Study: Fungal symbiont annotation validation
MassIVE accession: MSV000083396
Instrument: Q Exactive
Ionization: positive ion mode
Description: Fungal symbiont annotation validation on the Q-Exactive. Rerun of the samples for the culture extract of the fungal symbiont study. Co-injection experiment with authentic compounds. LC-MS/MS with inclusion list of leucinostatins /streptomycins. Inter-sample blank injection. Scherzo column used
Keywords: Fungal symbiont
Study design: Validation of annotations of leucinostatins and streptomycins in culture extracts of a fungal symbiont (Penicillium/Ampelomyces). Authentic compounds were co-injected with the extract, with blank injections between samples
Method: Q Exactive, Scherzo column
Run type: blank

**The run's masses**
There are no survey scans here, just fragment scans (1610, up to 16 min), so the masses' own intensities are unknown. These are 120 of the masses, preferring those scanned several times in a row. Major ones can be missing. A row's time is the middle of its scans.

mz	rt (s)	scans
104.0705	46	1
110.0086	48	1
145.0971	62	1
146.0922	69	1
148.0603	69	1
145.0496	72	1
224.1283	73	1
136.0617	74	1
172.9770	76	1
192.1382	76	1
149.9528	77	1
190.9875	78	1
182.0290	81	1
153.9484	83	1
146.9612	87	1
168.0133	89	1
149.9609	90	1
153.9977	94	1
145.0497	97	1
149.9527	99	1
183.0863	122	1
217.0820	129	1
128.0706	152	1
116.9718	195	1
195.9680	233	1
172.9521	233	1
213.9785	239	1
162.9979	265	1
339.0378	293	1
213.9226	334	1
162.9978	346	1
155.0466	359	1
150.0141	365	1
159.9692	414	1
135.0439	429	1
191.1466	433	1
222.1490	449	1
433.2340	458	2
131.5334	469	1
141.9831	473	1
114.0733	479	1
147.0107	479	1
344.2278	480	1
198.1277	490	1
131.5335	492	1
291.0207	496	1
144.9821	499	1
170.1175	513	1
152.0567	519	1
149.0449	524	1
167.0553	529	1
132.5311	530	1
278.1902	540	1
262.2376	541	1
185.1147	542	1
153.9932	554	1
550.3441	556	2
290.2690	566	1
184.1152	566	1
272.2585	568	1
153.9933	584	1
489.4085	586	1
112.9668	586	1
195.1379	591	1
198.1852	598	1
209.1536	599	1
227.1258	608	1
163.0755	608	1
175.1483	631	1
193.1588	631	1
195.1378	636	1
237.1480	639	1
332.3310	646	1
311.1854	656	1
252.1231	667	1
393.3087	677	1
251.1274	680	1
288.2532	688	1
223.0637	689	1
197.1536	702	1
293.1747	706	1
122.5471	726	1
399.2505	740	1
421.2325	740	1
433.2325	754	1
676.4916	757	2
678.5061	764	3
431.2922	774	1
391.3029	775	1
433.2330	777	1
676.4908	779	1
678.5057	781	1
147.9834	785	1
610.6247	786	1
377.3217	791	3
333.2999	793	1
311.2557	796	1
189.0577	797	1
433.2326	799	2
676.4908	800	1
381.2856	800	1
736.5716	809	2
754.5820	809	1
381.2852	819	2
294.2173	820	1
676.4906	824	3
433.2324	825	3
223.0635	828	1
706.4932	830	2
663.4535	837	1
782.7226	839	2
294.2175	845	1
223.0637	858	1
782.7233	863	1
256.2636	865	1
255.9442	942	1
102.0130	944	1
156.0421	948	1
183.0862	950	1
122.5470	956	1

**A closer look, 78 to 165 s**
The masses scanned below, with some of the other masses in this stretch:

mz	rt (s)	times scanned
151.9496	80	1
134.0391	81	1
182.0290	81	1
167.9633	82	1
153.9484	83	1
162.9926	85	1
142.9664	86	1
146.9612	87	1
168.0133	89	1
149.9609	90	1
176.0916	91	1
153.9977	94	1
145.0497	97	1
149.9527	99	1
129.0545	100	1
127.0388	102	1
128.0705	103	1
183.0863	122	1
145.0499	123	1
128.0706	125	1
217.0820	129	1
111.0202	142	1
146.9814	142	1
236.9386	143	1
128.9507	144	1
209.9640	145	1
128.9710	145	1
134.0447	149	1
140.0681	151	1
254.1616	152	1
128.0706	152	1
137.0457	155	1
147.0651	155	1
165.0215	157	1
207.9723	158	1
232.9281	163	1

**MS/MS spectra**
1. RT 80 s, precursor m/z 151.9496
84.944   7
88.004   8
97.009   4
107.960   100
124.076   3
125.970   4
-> Reads as inorganic or metal-containing ion.

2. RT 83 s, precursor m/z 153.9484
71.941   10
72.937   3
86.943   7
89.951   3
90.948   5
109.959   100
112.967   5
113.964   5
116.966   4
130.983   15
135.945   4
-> Reads as inorganic or metal-containing ion.

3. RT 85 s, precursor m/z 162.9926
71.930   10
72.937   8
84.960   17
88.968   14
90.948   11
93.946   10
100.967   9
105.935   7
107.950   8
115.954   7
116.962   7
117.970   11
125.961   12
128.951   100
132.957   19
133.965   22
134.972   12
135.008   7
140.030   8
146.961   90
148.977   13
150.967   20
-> Reads as inorganic or metal-containing ion.

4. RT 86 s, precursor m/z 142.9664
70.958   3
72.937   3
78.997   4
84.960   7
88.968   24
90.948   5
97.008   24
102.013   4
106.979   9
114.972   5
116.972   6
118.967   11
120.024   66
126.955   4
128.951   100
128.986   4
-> Reads as inorganic or metal-containing ion.

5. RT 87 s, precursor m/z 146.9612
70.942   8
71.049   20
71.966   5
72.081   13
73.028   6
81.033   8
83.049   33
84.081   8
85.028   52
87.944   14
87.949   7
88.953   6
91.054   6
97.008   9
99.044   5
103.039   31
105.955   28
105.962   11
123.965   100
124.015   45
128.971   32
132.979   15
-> Unassigned.

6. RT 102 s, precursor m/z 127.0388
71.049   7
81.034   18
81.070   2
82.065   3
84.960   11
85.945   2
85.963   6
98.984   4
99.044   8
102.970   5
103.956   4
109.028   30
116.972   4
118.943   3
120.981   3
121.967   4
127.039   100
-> Composition C6H7O3+; not identified further. This ion alone may not settle the call.
Peak formulas, by exact mass: 127.039 precursor; 109.028 C6H5O2+ (loss of H2O); 99.044 C5H7O2+ (loss of CO); 81.034 C5H5O+ (loss of CH2O2); 71.049 C4H7O+ (loss of C2O2)

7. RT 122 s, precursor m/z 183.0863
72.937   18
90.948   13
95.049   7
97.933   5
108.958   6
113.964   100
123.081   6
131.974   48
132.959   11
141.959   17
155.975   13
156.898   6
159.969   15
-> Composition C6H15O6+; not identified further. Some main peaks are unassigned, so the spectrum may be mixed.

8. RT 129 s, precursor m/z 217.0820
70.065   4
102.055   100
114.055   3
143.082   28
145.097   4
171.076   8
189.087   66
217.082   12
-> Likely formula C8H12N2O5 ([M+H]+, ion C8H13N2O5+). Class: Carboxylic acids and derivatives.
Peak formulas, by exact mass: 217.082 precursor; 189.087 C7H13N2O4+ (loss of CO); 171.076 C7H11N2O3+ (loss of CH2O2); 143.082 C6H11N2O2+ (loss of C2H2O3); 102.055 C4H8NO2+
Chance of each structure: 22% 2-[4-(carboxymethyl)-3-oxopiperazin-1-yl]acetic acid, O=C(O)CN1CCN(CC(=O)O)C(=O)C1 as [M+H]+; 11% Ethylenediaminetriacetic acid, O=C(O)CNCCN(CC(=O)O)CC(=O)O as [M+H-H2O]+; 67% not listed

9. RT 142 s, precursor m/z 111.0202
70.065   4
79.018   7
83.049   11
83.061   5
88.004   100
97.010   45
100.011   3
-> No annotation.

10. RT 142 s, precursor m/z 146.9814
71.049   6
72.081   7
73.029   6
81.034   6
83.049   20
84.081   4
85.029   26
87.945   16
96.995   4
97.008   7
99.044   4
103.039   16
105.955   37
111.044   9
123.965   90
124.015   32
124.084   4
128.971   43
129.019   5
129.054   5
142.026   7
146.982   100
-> Losses from the precursor: H2O to 128.971.

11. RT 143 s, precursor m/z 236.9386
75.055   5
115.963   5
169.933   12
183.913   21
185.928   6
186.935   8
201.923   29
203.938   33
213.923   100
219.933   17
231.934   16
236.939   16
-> Reads as inorganic or metal-containing ion.

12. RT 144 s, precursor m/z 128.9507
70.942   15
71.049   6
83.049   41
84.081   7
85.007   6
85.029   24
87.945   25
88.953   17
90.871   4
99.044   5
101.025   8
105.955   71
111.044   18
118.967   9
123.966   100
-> Unassigned.

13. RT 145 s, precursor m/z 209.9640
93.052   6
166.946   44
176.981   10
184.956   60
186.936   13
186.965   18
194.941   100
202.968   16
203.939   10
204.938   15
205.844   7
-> Reads as inorganic or metal-containing ion.

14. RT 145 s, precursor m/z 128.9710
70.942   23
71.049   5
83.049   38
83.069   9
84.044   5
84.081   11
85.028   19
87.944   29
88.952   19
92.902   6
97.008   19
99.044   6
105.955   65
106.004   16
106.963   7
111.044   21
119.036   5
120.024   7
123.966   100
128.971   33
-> Unassigned.

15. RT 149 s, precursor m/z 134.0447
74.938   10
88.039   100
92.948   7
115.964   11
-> Tentatively Aspartic acid, NC(CC(=O)O)C(=O)O (C4H7NO4, [M+H]+).
Peak formulas, by exact mass: 88.039 C3H6NO2+ (loss of CH2O2)
Chance of each structure for C4H7NO4 [M+H]+: 52% Aspartic acid, NC(CC(=O)O)C(=O)O; 4% Iminodiacetic acid, O=C(O)CNCC(=O)O; 44% not listed

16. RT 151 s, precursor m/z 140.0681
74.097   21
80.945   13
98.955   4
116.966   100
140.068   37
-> Reads as inorganic or metal-containing ion.

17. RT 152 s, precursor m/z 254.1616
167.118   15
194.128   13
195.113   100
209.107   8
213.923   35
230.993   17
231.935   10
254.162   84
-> [M+H]+ of C11H19N5O2; a weak lead is Verpacamide A, NC(N)=NCCCC1NC(=O)C2CCCN2C1=O or something close to it. Class: Carboxylic acids and derivatives.
Peak formulas, by exact mass: 254.162 precursor; 195.113 C10H15N2O2+ (loss of CH5N3); 194.128 C10H16N3O+ (loss of CH4N2O); 167.118 C9H15N2O+ (loss of C2H5N3O)

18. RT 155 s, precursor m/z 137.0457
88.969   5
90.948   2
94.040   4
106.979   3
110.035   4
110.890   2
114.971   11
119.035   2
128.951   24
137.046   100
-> Composition C5H5N4O+; not identified further.

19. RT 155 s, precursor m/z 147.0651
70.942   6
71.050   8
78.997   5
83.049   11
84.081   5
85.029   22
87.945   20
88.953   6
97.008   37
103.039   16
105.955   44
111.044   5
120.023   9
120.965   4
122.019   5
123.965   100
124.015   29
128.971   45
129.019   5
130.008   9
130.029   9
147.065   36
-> Ion formula probably C6H11O4+. Some main peaks are unassigned, so the spectrum may be mixed.

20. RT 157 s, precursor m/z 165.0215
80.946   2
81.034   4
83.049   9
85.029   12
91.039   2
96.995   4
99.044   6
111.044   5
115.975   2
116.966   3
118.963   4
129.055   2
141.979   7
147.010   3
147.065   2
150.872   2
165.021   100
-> Ion formula probably C5H9O4S+.
Peak formulas, by exact mass: 165.021 precursor; 147.010 C5H7O3S+ (loss of H2O); 99.044 C5H7O2+ (loss of H2O2S); 96.995 CH5O3S+ (loss of C4H4O); 91.039 C3H7O3+ (loss of C2H2OS); 85.029 C4H5O2+ (loss of CH4O2S); 83.049 C5H7O+ (loss of H2O3S); 81.034 C5H5O+

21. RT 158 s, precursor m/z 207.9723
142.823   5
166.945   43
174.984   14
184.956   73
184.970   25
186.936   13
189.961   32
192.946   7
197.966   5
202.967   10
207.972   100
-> Reads as inorganic or metal-containing ion.

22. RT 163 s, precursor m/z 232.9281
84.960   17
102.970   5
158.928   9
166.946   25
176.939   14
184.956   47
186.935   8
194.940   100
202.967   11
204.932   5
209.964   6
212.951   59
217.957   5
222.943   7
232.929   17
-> Reads as inorganic or metal-containing ion.

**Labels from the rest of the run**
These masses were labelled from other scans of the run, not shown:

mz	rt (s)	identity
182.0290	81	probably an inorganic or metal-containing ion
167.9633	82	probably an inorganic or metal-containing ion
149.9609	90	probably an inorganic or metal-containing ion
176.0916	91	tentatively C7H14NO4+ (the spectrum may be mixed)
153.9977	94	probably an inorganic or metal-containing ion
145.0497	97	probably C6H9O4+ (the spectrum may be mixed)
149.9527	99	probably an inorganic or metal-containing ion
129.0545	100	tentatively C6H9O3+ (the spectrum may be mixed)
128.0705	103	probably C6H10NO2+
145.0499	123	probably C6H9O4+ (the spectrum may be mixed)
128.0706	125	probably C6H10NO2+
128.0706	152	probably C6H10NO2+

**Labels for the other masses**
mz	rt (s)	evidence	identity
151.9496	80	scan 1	probably an inorganic or metal-containing ion
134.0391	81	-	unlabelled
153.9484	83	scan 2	probably an inorganic or metal-containing ion
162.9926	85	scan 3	probably an inorganic or metal-containing ion
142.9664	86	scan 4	probably an inorganic or metal-containing ion
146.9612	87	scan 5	unlabelled
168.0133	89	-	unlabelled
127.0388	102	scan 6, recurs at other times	probably C6H7O3+ (perhaps background, or a peak's tail)
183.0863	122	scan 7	probably C6H15O6+ (the spectrum may be mixed)
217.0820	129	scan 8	probably C8H12N2O5 [M+H]+
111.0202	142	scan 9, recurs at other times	unlabelled (perhaps background, or a peak's tail)
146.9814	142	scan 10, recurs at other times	unlabelled (perhaps background, or a peak's tail)
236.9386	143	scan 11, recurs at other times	probably an inorganic or metal-containing ion (perhaps background, or a peak's tail)
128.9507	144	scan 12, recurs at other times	unlabelled (perhaps background, or a peak's tail)
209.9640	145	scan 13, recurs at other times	probably an inorganic or metal-containing ion (perhaps background, or a peak's tail)
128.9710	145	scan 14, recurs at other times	unlabelled (perhaps background, or a peak's tail)
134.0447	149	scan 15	tentatively Aspartic acid, C4H7NO4 [M+H]+
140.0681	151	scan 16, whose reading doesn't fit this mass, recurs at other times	unlabelled (perhaps background, or a peak's tail)
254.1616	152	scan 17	tentatively Verpacamide A or an isomer, C11H19N5O2 [M+H]+
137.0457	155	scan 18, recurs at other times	probably C5H5N4O+ (perhaps background, or a peak's tail)
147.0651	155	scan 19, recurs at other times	tentatively C6H11O4+ (the spectrum may be mixed) (perhaps background, or a peak's tail)
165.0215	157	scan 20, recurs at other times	tentatively C5H9O4S+ (perhaps background, or a peak's tail)
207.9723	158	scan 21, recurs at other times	probably an inorganic or metal-containing ion (perhaps background, or a peak's tail)
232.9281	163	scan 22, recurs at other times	probably an inorganic or metal-containing ion (perhaps background, or a peak's tail)